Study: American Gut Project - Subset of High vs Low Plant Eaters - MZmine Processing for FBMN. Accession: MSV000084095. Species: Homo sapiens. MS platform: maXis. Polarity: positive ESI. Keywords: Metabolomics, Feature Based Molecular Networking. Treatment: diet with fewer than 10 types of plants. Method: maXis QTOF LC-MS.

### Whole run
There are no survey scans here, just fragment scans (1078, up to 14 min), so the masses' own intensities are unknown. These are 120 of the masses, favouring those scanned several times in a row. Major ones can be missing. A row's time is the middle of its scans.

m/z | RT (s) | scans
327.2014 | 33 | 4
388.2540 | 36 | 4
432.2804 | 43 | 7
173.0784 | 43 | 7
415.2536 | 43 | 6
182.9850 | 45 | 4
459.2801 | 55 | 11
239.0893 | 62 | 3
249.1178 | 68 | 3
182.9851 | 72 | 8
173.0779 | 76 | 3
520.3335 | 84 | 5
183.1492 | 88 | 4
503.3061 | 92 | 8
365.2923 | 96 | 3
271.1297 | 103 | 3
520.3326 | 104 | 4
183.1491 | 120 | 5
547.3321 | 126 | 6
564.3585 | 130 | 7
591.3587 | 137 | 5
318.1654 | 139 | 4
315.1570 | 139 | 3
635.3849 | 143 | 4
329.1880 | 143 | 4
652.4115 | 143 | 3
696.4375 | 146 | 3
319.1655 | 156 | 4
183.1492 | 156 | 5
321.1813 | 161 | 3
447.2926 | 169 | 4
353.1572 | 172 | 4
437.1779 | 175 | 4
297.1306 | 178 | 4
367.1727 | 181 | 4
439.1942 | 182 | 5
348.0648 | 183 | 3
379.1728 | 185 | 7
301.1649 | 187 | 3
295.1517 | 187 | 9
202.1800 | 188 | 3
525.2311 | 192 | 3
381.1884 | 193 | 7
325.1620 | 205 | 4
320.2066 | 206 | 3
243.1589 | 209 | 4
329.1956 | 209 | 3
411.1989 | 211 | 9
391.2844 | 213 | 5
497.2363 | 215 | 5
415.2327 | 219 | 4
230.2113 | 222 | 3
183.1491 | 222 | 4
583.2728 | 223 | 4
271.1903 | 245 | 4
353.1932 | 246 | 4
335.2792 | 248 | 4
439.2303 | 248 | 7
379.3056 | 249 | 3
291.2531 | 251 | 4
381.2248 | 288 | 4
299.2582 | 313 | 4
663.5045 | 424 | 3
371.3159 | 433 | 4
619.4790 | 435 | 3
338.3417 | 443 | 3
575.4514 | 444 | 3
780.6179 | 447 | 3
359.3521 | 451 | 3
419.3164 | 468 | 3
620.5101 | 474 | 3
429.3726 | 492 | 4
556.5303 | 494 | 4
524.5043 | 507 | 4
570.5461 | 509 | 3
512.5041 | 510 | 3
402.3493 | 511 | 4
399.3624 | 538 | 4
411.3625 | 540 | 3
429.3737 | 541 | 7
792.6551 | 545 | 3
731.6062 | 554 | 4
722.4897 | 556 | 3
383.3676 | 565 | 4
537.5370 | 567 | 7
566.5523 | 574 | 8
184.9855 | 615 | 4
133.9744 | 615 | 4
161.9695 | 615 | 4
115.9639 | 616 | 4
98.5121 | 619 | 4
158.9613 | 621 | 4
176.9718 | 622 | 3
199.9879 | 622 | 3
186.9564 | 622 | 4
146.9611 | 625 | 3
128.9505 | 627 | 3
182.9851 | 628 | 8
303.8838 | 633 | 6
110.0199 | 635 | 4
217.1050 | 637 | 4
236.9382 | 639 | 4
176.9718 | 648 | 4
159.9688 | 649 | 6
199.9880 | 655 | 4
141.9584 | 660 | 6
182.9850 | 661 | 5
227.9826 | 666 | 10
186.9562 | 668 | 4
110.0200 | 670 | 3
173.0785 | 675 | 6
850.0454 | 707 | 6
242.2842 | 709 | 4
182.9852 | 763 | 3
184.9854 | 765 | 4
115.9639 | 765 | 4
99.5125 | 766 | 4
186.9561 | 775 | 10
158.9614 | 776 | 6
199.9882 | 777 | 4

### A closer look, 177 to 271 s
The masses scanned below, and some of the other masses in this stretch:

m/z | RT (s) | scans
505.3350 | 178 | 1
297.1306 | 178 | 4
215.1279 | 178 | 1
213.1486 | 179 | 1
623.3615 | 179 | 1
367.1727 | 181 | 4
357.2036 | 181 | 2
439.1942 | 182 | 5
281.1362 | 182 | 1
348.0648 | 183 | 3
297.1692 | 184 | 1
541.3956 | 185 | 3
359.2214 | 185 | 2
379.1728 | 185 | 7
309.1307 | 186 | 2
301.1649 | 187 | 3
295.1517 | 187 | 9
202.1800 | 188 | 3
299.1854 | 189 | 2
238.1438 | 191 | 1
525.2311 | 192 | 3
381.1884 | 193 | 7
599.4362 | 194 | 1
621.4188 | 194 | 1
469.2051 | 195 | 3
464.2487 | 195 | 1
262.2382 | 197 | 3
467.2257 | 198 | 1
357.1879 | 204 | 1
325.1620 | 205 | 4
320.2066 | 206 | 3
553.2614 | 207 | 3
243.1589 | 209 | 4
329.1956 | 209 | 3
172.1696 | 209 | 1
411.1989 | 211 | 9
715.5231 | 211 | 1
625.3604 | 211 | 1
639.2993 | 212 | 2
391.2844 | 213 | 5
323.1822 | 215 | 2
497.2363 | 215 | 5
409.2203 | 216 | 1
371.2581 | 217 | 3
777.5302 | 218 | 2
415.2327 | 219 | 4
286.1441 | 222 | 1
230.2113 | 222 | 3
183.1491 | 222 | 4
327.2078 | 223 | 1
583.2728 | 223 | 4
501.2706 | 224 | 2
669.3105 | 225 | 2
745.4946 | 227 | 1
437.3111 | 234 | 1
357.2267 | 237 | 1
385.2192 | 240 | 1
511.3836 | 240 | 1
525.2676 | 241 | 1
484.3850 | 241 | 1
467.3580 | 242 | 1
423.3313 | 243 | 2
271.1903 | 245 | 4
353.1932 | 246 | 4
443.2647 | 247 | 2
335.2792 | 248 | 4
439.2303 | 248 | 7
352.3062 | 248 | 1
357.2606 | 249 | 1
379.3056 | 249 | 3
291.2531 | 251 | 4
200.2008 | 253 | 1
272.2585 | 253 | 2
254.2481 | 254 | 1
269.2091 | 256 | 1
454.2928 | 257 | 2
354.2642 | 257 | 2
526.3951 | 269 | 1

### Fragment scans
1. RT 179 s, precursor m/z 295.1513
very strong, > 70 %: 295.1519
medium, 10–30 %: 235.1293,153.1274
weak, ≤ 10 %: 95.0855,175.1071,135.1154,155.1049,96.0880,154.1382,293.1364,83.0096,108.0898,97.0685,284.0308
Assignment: C14H24NaO5+; most likely C14H24O5 as [M+Na]+. No structure assigned. Estimated probability 0.90.
Fragment ions: 295.1519 C14H24NaO5+ precursor | 235.1293 C12H20NaO3+ loss of C2H4O2 | 155.1049 C7H16NaO2+ | 153.1274 C10H17O+ | 95.0855 C7H11+ | 83.0096 C2H4NaO2+
Chance of each structure for C14H24O5 [M+Na]+: 0.32 CC(=O)OC1CC(C(C)(C)O)C(OC(C)=O)CC1C | 0.05 CC(=O)OCC(C)C1OCC(OC(C)=O)C(C)C1C | 0.05 CCC1(C(C)C)OC(OC(C)=O)C(OC(C)=O)C1C | 0.04 [(3R,4S)-2-acetyloxy-4,5,5-triethyloxolan-3-yl] acetate, CCC1C(OC(C)=O)C(OC(C)=O)OC1(CC)CC | 0.54 something else

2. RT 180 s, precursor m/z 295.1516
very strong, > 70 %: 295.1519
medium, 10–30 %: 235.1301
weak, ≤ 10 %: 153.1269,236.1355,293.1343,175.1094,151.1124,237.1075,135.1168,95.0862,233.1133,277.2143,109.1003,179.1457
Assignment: C14H24NaO5+; most likely C14H24O5 as [M+Na]+. No structure assigned. Estimated probability 0.91.
Fragment ions: 295.1519 C14H24NaO5+ precursor | 235.1301 C12H20NaO3+ loss of C2H4O2 | 233.1133 C12H18NaO3+ loss of C2H6O2 | 175.1094 C10H16NaO+ | 153.1269 C10H17O+ | 151.1124 C10H15O+ | 135.1168 C10H15+ | 109.1003 C8H13+ | 95.0862 C7H11+
Chance of each structure for C14H24O5 [M+Na]+: 0.32 CC(=O)OC1CC(C(C)(C)O)C(OC(C)=O)CC1C | 0.05 CC(=O)OCC(C)C1OCC(OC(C)=O)C(C)C1C | 0.05 CCC1(C(C)C)OC(OC(C)=O)C(OC(C)=O)C1C | 0.04 [(3R,4S)-2-acetyloxy-4,5,5-triethyloxolan-3-yl] acetate, CCC1C(OC(C)=O)C(OC(C)=O)OC1(CC)CC | 0.54 something else

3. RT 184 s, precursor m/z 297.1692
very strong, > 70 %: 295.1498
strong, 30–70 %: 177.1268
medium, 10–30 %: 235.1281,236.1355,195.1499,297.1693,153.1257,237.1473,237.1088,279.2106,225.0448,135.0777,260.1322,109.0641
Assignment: Ion formula probably C16H25O5+. A better scan would help confirm this. Some main peaks are unassigned, so the spectrum may be mixed.

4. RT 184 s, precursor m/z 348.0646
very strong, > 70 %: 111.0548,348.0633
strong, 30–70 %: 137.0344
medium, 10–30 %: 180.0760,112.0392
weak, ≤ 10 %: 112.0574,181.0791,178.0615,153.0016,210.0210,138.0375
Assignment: [M+H]+ of C15H13N3O5S; best candidate, uncertain: 5'-Hydroxypiroxicam, CN1C(C(=O)Nc2ccc(O)cn2)=C(O)c2ccccc2S1(=O)=O. Estimated probability 0.56.
Fragment ions: 348.0633 C15H14N3O5S+ precursor | 210.0210 C9H8NO3S+ | 180.0760 C8H10N3O2+ | 178.0615 C8H8N3O2+ | 137.0344 C6H5N2O2+ | 112.0392 C5H6NO2+ | 111.0548 C5H7N2O+
Chance of each structure for C15H13N3O5S [M+H]+: 0.56 5'-Hydroxypiroxicam, CN1C(C(=O)Nc2ccc(O)cn2)=C(O)c2ccccc2S1(=O)=O | 0.19 CN1C(C(=O)Nc2ncccc2O)=C(O)c2ccccc2S1(=O)=O | 0.06 CN1C(C(=O)N=c2ccccn2O)=C(O)c2ccccc2S1(=O)=O | 0.04 CN1C(C(=O)Nc2cc(=O)cc[nH]2)=C(O)c2ccccc2S1(=O)=O | 0.15 something else

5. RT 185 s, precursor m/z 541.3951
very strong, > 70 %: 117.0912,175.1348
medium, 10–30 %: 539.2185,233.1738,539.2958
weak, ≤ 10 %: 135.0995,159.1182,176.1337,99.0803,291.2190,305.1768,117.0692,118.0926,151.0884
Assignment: [M+H]+ of C27H56O10, probably PPG (9), CC(O)COC(C)COC(C)COC(C)COC(C)COC(C)COC(C)COC(C)COC(C)CO. Estimated probability 0.83. Class: Organooxygen compounds.
Fragment ions: 233.1738 C12H25O4+ | 117.0912 C6H13O2+ | 117.0692 C9H9+ | 99.0803 C6H11O+
Chance of each structure for C27H56O10 [M+H]+: 0.83 PPG (9), CC(O)COC(C)COC(C)COC(C)COC(C)COC(C)COC(C)COC(C)COC(C)CO | 0.17 something else

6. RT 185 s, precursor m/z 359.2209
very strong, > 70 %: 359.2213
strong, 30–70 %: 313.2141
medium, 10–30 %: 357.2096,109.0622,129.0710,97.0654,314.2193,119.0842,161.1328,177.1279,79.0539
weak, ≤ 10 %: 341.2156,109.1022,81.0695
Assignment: C22H31O4+; most likely C22H30O4 as [M+H]+. No structure assigned. Estimated probability 0.80.
Fragment ions: 359.2213 C22H31O4+ precursor | 313.2141 C21H29O2+ loss of CH2O2 | 177.1279 C12H17O+ | 161.1328 C12H17+ | 97.0654 C6H9O+ | 81.0695 C6H9+ | 79.0539 C6H7+
Chance of each structure for C22H30O4 [M+H]+: 0.14 CC1CC2C3CCC4=CC(=O)CCC4(C)C3CCC2(C)C1C(=O)C(=O)O | 0.09 CC(=O)C1CCC2C3CCC4=CC(=O)CCC4(C)C3C(OC=O)CC12C | 0.06 CC1CC2C3CCC4=CC(=O)CCC4(C)C3C=CC2(C)C1C(=O)C(O)O | 0.71 something else

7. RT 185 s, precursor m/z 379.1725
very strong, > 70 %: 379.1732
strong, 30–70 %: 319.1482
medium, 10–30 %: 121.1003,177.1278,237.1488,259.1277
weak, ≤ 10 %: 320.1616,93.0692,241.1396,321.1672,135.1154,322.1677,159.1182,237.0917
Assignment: Ion formula probably C18H28NaO7+. A better scan would help confirm this. Estimated probability 0.77.
Fragment ions: 379.1732 C18H28NaO7+ precursor | 321.1672 C16H26NaO5+ loss of C2H2O2 | 320.1616 C18H24O5+• | 241.1396 C11H22NaO4+ | 237.1488 C14H21O3+ | 237.0917 C16H13O2+ | 177.1278 C12H17O+ | 121.1003 C9H13+ | 93.0692 C7H9+

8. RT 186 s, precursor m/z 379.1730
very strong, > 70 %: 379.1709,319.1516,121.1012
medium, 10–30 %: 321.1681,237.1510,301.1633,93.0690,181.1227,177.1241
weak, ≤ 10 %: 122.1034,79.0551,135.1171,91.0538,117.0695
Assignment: C18H28NaO7+; most likely C18H28O7 as [M+Na]+. No structure assigned. Estimated probability 0.96. Class: Carboxylic acids and derivatives.
Fragment ions: 379.1709 C18H28NaO7+ precursor | 319.1516 C16H24NaO5+ loss of C2H4O2 | 181.1227 C11H17O2+ | 177.1241 C10H18NaO+ | 135.1171 C10H15+ | 121.1012 C9H13+ | 117.0695 C9H9+ | 93.0690 C7H9+ | 91.0538 C7H7+ | 79.0551 C6H7+

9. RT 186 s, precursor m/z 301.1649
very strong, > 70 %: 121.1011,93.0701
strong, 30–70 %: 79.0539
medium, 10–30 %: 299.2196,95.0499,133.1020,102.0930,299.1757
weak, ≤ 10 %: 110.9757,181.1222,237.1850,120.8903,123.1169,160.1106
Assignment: The ion is C15H25O6+. Estimated probability 0.97.
Fragment ions: 181.1222 C11H17O2+ | 133.1020 C10H13+ | 123.1169 C9H15+ | 121.1011 C9H13+ | 95.0499 C6H7O+ | 93.0701 C7H9+ | 79.0539 C6H7+

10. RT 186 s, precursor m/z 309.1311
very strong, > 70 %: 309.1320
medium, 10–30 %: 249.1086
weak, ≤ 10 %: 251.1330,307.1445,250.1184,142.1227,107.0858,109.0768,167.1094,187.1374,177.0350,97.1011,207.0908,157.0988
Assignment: Ion formula probably C14H22NaO6+.

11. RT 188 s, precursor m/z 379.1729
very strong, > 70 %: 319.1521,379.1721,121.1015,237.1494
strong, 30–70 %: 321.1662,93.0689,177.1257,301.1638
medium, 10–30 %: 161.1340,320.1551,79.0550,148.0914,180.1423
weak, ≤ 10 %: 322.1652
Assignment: C18H28NaO7+; most likely C18H28O7 as [M+Na]+. No structure assigned. Estimated probability 0.95. Class: Carboxylic acids and derivatives.
Fragment ions: 379.1721 C18H28NaO7+ precursor | 321.1662 C16H26NaO5+ loss of C2H2O2 | 319.1521 C16H24NaO5+ loss of C2H4O2 | 237.1494 C14H21O3+ | 177.1257 C10H18NaO+ | 121.1015 C9H13+ | 93.0689 C7H9+ | 79.0550 C6H7+

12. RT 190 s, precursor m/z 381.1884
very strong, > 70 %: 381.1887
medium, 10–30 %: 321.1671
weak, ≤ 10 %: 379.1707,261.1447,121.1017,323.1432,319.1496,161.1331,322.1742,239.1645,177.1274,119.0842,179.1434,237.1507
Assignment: C18H30NaO7+; most likely C18H30O7 as [M+Na]+. No structure assigned. Estimated probability 0.96.
Fragment ions: 381.1887 C18H30NaO7+ precursor | 321.1671 C16H26NaO5+ loss of C2H4O2 | 319.1496 C16H24NaO5+ loss of C2H6O2 | 261.1447 C14H22NaO3+ | 239.1645 C14H23O3+ | 179.1434 C12H19O+ | 177.1274 C12H17O+ | 161.1331 C12H17+ | 121.1017 C9H13+
Chance of each structure for C18H30O7 [M+Na]+: 0.16 2-[6-(2,4-diacetyloxybutyl)-3-methyloxan-2-yl]ethyl acetate, CC(=O)OCCC(CC1CCC(C)C(CCOC(C)=O)O1)OC(C)=O | 0.84 something else

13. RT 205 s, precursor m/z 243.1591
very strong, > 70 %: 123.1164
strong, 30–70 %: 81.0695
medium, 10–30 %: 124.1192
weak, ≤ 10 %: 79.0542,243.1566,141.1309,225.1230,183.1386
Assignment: C13H23O4+; most likely C13H22O4 as [M+H]+. No structure assigned. Estimated probability 0.93.
Fragment ions: 243.1566 C13H23O4+ precursor | 123.1164 C9H15+ | 81.0695 C6H9+ | 79.0542 C6H7+

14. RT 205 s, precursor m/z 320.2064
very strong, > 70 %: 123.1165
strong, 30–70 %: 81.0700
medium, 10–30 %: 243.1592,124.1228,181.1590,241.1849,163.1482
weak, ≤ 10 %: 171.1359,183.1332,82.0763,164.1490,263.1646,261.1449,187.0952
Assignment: C15H30NO6+; most likely C15H26O6 as [M+NH4]+. No structure assigned. Estimated probability 0.96.
Fragment ions: 243.1592 C13H23O4+ loss of C2H7NO2 | 181.1590 C12H21O+ | 163.1482 C12H19+ | 123.1165 C9H15+ | 81.0700 C6H9+

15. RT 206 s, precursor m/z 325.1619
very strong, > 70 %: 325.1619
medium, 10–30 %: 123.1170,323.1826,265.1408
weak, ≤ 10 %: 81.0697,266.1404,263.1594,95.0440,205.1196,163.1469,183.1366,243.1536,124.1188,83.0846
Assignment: Comes out with scan 14, and together they fit one molecule, C15H26O6, as [M+NH4]+ there and [M+Na]+ here. So this ion is probably C15H26NaO6+.
Fragment ions: 325.1619 C15H26NaO6+ precursor | 265.1408 C13H22NaO4+ loss of C2H4O2 | 205.1196 C11H18NaO2+ | 163.1469 C12H19+ | 123.1170 C9H15+ | 81.0697 C6H9+
Chance of each structure for C15H26O6 [M+Na]+: 0.08 2,2-bis(acetyloxymethyl)heptyl acetate, CCCCCC(COC(C)=O)(COC(C)=O)COC(C)=O | 0.08 (3,6-diacetyloxy-2,4-dimethylheptyl) acetate, CC(=O)OCC(C)C(OC(C)=O)C(C)CC(C)OC(C)=O | 0.84 something else

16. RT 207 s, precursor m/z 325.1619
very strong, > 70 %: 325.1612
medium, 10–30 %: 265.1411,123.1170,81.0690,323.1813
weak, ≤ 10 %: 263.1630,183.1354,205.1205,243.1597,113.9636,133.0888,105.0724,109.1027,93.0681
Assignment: Elutes with scan 14, and together they fit one molecule, C15H26O6, as [M+NH4]+ there and [M+Na]+ here. So this ion is probably C15H26NaO6+.
Fragment ions: 325.1612 C15H26NaO6+ precursor | 265.1411 C13H22NaO4+ loss of C2H4O2 | 263.1630 C14H24NaO3+ loss of CH2O3 | 243.1597 C13H23O4+ loss of C2H3NaO2 | 205.1205 C11H18NaO2+ | 183.1354 C9H20NaO2+ | 123.1170 C9H15+ | 81.0690 C6H9+
Chance of each structure for C15H26O6 [M+Na]+: 0.08 2,2-bis(acetyloxymethyl)heptyl acetate, CCCCCC(COC(C)=O)(COC(C)=O)COC(C)=O | 0.08 (3,6-diacetyloxy-2,4-dimethylheptyl) acetate, CC(=O)OCC(C)C(OC(C)=O)C(C)CC(C)OC(C)=O | 0.84 something else

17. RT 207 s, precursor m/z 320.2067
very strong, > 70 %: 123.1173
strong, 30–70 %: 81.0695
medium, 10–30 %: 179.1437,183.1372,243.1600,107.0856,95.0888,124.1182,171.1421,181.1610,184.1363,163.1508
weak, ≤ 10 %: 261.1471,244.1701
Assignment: C15H30NO6+; most likely C15H26O6 as [M+NH4]+. No structure assigned. Estimated probability 0.94.
Fragment ions: 243.1600 C13H23O4+ loss of C2H7NO2 | 183.1372 C11H19O2+ | 179.1437 C12H19O+ | 123.1173 C9H15+ | 107.0856 C8H11+ | 81.0695 C6H9+

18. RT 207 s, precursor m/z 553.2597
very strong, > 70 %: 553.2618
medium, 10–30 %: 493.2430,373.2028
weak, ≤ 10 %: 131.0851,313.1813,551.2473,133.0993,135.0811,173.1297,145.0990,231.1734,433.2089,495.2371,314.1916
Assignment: The ion is C26H42NaO11+. A better scan would help confirm this. Estimated probability 0.92.
Fragment ions: 553.2618 C26H42NaO11+ precursor | 433.2089 C20H33O10+ | 231.1734 C16H23O+ | 135.0811 C9H11O+ | 131.0851 C10H11+

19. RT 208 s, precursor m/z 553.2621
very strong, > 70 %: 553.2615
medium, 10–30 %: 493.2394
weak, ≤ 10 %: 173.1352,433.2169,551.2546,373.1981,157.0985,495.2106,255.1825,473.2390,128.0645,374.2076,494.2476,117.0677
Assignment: The ion is C26H42NaO11+. Estimated probability 0.93.
Fragment ions: 493.2394 C24H38NaO9+ loss of C2H4O2 | 473.2390 C23H37O10+ loss of C3H5NaO | 433.2169 C22H34NaO7+ | 374.2076 C20H31NaO5+• | 373.1981 C20H30NaO5+

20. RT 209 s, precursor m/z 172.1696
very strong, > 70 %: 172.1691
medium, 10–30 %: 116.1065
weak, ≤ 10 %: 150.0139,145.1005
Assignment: C10H22NO+; most likely C10H21NO as [M+H]+. No structure assigned. Estimated probability 0.91.
Fragment ions: 172.1691 C10H22NO+ precursor | 116.1065 C6H14NO+ loss of C4H8

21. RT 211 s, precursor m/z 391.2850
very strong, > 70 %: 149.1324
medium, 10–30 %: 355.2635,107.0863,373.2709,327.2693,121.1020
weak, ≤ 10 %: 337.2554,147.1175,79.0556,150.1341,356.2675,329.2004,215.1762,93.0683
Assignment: C24H39O4+; most likely C24H38O4 as [M+H]+. No structure assigned. Estimated probability 0.93.
Fragment ions: 355.2635 C24H35O2+ loss of 2 H2O | 327.2693 C23H35O+ loss of CH2O2 + H2O | 149.1324 C11H17+ | 147.1175 C11H15+ | 121.1020 C9H13+ | 107.0863 C8H11+
Chance of each structure for C24H38O4 [M+H]+: 0.20 12-Ketolithocholic acid, CC(CCC(=O)O)C1CCC2C3CCC4CC(O)CCC4(C)C3CC(=O)C12C | 0.06 3beta-Hydroxy-11-oxo-5beta-cholan-24-oic Acid, CC(CCC(=O)O)C1CCC2C3CCC4CC(O)CCC4(C)C3C(=O)CC12C | 0.06 3a,7k-chenodeoxy-cholic-acid, CC(CCC(=O)O)C1CCC2C3C(=O)CC4CC(O)CCC4(C)C3CCC12C | 0.03 7beta-Hydroxy-12-oxo-5beta-cholan-24-oic Acid, CC(CCC(=O)O)C1CCC2C3C(O)CC4CCCCC4(C)C3CC(=O)C12C | 0.65 something else

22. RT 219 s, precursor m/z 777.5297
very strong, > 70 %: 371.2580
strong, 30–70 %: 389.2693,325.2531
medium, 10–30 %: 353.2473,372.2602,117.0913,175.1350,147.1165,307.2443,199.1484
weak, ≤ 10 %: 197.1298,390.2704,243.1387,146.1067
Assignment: The ion is C48H73O8+. Estimated probability 1.00.
Fragment ions: 389.2693 C24H37O4+ | 371.2580 C24H35O3+ | 353.2473 C24H33O2+ | 325.2531 C23H33O+ | 243.1387 C16H19O2+ | 199.1484 C15H19+ | 147.1165 C11H15+ | 117.0913 C6H13O2+

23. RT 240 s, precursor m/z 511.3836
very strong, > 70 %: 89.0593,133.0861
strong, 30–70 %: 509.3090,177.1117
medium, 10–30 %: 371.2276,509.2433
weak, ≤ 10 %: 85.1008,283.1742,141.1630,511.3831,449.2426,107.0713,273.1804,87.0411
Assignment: C26H55O9+; most likely C26H54O9 as [M+H]+. No structure assigned. Estimated probability 0.93.
Fragment ions: 511.3831 C26H55O9+ precursor | 371.2276 C16H35O9+ | 283.1742 C12H27O7+ | 177.1117 C8H17O4+ | 141.1630 C10H21+ | 133.0861 C6H13O3+ | 89.0593 C4H9O2+ | 85.1008 C6H13+

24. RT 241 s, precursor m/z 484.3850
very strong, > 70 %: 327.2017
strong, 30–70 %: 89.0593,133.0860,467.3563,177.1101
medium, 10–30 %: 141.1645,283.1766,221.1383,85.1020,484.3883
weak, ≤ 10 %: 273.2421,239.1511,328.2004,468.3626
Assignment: Tentatively CCCCCCCCCCOCCOCCOCCOCCOCCOCCOCCO or a related isomer (C24H50O8, [M+NH4]+). Estimated probability 0.56. Class: Organooxygen compounds.
Fragment ions: 484.3883 C24H54NO8+ precursor | 467.3563 C24H51O8+ loss of NH3 | 327.2017 C14H31O8+ | 283.1766 C12H27O7+ | 221.1383 C10H21O5+ | 141.1645 C10H21+ | 133.0860 C6H13O3+ | 89.0593 C4H9O2+ | 85.1020 C6H13+

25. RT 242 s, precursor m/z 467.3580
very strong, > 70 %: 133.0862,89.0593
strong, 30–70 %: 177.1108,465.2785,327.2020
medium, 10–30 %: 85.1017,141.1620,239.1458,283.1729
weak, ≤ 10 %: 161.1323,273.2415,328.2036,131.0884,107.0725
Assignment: Appears at about the same time as scan 24, and together they fit one molecule, C24H50O8, as [M+NH4]+ there and [M+H]+ here. That would make the ion C24H51O8+.
Fragment ions: 327.2020 C14H31O8+ | 273.2415 C16H33O3+ | 161.1323 C12H17+ | 133.0862 C6H13O3+ | 89.0593 C4H9O2+ | 85.1017 C6H13+

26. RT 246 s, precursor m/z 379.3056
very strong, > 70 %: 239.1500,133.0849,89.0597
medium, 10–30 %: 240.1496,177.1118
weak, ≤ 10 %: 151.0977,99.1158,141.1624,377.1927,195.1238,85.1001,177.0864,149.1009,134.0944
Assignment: C20H43O6+; most likely C20H42O6 as [M+H]+. No structure assigned. Estimated probability 0.96.
Fragment ions: 239.1500 C10H23O6+ | 177.1118 C8H17O4+ | 133.0849 C6H13O3+ | 99.1158 C7H15+ | 89.0597 C4H9O2+ | 85.1001 C6H13+
Chance of each structure for C20H42O6 [M+H]+: 0.43 2-[2-[2-[2-(2-decoxyethoxy)ethoxy]ethoxy]ethoxy]ethanol, CCCCCCCCCCOCCOCCOCCOCCOCCO | 0.17 CCCCCCCCC(C)OCCOCCOCCOCCOCCO | 0.04 CCCCCCC(C)CCOCCOCCOCCOCCOCCO | 0.36 something else

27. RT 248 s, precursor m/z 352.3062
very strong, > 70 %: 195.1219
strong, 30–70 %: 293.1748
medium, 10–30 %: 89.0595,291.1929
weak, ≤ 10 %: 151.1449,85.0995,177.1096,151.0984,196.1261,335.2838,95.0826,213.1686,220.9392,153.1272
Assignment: Tentatively 2-[2-[2-(2-decoxyethoxy)ethoxy]ethoxy]ethanol, CCCCCCCCCCOCCOCCOCCOCCO or a related isomer (C18H38O5, [M+NH4]+). Estimated probability 0.68.
Fragment ions: 195.1219 C8H19O5+ | 153.1272 C10H17O+

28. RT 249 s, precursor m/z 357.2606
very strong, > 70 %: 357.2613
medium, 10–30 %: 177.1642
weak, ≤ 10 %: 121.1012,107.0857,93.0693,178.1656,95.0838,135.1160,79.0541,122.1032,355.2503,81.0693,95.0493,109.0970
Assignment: Appears at about the same time as scan 27, and the two masses fit one molecule, C18H38O5, as [M+NH4]+ there and [M+Na]+ here. The ion is then C18H38NaO5+.
Fragment ions: 357.2613 C18H38NaO5+ precursor | 177.1642 C13H21+ | 135.1160 C10H15+ | 121.1012 C9H13+ | 107.0857 C8H11+ | 93.0693 C7H9+ | 79.0541 C6H7+

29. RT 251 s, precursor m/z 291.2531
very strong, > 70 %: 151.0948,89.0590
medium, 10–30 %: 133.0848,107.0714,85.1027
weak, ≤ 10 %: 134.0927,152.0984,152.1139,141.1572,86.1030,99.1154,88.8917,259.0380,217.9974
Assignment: The ion is C16H35O4+. A better scan would help confirm this. Some main peaks are unassigned, so the spectrum may be mixed.

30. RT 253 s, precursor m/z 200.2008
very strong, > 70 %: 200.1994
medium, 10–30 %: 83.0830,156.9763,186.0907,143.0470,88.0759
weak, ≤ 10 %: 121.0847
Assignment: Ion formula probably C12H26NO+.

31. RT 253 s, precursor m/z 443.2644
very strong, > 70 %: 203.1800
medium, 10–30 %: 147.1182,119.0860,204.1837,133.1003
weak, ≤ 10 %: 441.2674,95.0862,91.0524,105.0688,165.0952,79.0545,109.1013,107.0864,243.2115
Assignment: Ion formula probably C23H39O8+. Estimated probability 0.56.
Fragment ions: 243.2115 C18H27+ | 203.1800 C15H23+ | 133.1003 C10H13+ | 119.0860 C9H11+ | 109.1013 C8H13+ | 107.0864 C8H11+ | 105.0688 C8H9+ | 95.0862 C7H11+ | 79.0545 C6H7+
Chance of each structure for C23H38O8 [M+H]+: 0.11 Cochliobolin E, CC(=O)OCC1C2C(COC3OC(CO)C(O)C(O)C3O)=C(C)C1(C)CCC2C(C)C | 0.89 something else

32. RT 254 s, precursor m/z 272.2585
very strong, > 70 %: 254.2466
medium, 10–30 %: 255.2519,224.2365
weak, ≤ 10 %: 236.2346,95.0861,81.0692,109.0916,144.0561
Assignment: C16H34NO2+; most likely C16H33NO2 as [M+H]+. No structure assigned. Estimated probability 0.95.
Fragment ions: 254.2466 C16H32NO+ loss of H2O | 224.2365 C15H30N+ loss of CH4O2 | 95.0861 C7H11+ | 81.0692 C6H9+

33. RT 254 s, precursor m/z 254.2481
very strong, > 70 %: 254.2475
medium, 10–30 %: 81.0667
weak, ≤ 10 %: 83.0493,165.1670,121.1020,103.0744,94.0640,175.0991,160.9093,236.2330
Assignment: Ion formula probably C16H32NO+.

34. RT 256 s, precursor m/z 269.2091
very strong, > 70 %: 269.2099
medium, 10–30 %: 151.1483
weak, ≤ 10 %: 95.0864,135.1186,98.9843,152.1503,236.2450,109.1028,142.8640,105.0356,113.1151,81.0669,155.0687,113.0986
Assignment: Ion formula probably C16H29O3+. A better scan would help confirm this.

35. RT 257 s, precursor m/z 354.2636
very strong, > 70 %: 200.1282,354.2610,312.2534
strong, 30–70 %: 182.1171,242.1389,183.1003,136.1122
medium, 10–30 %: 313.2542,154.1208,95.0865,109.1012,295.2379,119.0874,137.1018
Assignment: The ion is C20H36NO4+. Estimated probability 1.00.
Fragment ions: 354.2610 C20H36NO4+ precursor | 312.2534 C18H34NO3+ loss of C2H2O | 242.1389 C12H20NO4+ | 200.1282 C10H18NO3+ | 183.1003 C10H15O3+ | 182.1171 C10H16NO2+ | 136.1122 C9H14N+ | 109.1012 C8H13+

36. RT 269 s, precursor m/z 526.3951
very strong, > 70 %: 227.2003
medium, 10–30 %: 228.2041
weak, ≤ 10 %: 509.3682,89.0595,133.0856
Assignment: Likely CCCCCCCCCCCC(=O)OCCOCCOCCOCCOCCOCCOCCO or a close isomer (C26H52O9, [M+NH4]+). Estimated probability 0.73. Class: Fatty Acyls.
Fragment ions: 509.3682 C26H53O9+ loss of NH3 | 227.2003 C14H27O2+

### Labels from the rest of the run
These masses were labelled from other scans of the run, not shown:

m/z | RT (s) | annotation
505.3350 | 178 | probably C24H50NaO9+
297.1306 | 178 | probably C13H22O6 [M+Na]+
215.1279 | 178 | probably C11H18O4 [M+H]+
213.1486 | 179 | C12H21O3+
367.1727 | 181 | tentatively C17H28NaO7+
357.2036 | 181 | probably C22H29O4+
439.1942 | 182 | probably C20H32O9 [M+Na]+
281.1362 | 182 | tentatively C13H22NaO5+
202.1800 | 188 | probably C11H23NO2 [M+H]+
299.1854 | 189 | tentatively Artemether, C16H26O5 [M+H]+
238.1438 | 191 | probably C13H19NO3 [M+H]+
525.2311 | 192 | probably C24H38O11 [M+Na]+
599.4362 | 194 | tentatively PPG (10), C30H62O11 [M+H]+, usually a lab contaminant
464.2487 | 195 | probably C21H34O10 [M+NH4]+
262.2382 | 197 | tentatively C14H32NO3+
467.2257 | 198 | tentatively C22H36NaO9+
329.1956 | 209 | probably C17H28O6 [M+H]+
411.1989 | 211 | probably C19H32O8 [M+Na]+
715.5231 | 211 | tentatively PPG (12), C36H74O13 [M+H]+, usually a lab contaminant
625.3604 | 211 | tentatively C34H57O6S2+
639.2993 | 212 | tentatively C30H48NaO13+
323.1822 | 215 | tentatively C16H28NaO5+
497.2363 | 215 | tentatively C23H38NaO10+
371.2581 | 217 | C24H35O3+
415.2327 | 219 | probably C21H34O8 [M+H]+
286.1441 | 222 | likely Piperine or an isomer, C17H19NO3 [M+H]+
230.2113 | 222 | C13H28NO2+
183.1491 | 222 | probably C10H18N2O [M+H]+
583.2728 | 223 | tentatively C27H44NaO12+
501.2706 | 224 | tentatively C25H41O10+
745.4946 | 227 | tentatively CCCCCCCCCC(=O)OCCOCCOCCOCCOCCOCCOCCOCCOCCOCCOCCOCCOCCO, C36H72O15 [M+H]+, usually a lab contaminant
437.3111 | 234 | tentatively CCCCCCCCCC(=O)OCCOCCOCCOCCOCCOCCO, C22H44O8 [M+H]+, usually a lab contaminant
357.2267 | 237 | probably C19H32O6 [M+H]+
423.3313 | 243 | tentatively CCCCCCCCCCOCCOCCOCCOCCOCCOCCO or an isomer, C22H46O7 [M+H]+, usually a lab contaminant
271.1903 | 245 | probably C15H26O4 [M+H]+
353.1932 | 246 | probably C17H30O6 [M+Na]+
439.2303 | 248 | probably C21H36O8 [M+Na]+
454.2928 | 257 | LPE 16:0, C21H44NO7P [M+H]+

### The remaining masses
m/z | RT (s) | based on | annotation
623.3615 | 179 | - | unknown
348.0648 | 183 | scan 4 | tentatively 5'-Hydroxypiroxicam, C15H13N3O5S [M+H]+
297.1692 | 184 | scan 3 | tentatively C16H25O5+ (the spectrum may be mixed)
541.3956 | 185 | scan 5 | likely PPG (9), C27H56O10 [M+H]+, usually a lab contaminant
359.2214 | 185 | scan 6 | probably C22H30O4 [M+H]+
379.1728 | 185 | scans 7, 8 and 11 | probably C18H28O7 [M+Na]+
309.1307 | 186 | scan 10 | tentatively C14H22NaO6+
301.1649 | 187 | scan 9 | C15H25O6+
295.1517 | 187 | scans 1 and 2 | probably C14H24O5 [M+Na]+
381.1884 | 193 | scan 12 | probably C18H30O7 [M+Na]+
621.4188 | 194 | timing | probably [M+Na]+ of the molecule that gives 599.4362 (tentatively PPG (10)), usually a lab contaminant
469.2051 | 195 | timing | probably [M+Na]+ of the molecule that gives 464.2487 (C21H34O10)
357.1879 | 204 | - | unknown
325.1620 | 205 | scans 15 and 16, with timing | probably [M+Na]+ of the molecule that gives 320.2066 (C15H26O6)
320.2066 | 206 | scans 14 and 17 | probably C15H26O6 [M+NH4]+
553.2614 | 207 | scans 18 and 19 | probably C26H42NaO11+
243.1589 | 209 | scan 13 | probably C13H22O4 [M+H]+
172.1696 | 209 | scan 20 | probably C10H21NO [M+H]+
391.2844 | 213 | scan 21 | probably C24H38O4 [M+H]+
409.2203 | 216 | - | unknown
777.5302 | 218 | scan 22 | C48H73O8+
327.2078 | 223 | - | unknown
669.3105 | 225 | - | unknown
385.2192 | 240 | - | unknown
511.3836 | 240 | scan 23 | probably C26H54O9 [M+H]+, in a PEG-type series, so probably a contaminant
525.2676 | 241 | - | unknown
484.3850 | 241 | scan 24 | tentatively CCCCCCCCCCOCCOCCOCCOCCOCCOCCOCCO or an isomer, C24H50O8 [M+NH4]+, usually a lab contaminant
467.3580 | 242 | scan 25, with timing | probably [M+H]+ of the molecule that gives 484.3850 (tentatively CCCCCCCCCCOCCOCCOCCOCCOCCOCCOCCO or an isomer), usually a lab contaminant
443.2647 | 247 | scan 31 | tentatively C23H39O8+
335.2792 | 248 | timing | probably [M+H]+ of the molecule that gives 352.3062 (C18H38O5), usually a lab contaminant
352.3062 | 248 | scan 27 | tentatively 2-[2-[2-(2-decoxyethoxy)ethoxy]ethoxy]ethanol or an isomer, C18H38O5 [M+NH4]+, usually a lab contaminant
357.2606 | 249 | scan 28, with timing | probably [M+Na]+ of the molecule that gives 352.3062 (C18H38O5), usually a lab contaminant
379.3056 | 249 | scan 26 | probably C20H42O6 [M+H]+, in a PEG-type series, so probably a contaminant
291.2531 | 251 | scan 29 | probably C16H35O4+ (the spectrum may be mixed), in a PEG-type series, so probably a contaminant
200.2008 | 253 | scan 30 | tentatively C12H26NO+
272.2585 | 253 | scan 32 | probably C16H33NO2 [M+H]+
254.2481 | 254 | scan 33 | tentatively C16H32NO+
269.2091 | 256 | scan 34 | tentatively C16H29O3+
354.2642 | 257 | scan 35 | C20H36NO4+
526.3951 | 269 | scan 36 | likely CCCCCCCCCCCC(=O)OCCOCCOCCOCCOCCOCCOCCO or an isomer, C26H52O9 [M+NH4]+, usually a lab contaminant

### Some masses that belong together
- At 194 s, 2 masses probably come from one molecule, tentatively PPG (10) (C30H62O11), usually a lab contaminant: 599.4362 [M+H]+ and 621.4188 [M+Na]+.
- At 195 s, 2 masses probably come from one molecule, C21H34O10: 464.2487 [M+NH4]+ and 469.2051 [M+Na]+.
- At 206 s, 2 masses probably come from one molecule, C15H26O6: 320.2066 [M+NH4]+ and 325.1620 [M+Na]+.
- At 241 s, 2 masses probably come from one molecule, tentatively CCCCCCCCCCOCCOCCOCCOCCOCCOCCOCCO or an isomer (C24H50O8), usually a lab contaminant: 484.3850 [M+NH4]+ and 467.3580 [M+H]+.
- At 248 s, 3 masses probably come from one molecule, tentatively 2-[2-[2-(2-decoxyethoxy)ethoxy]ethoxy]ethanol or an isomer (C18H38O5), usually a lab contaminant: 352.3062 [M+NH4]+, 335.2792 [M+H]+ and 357.2606 [M+Na]+.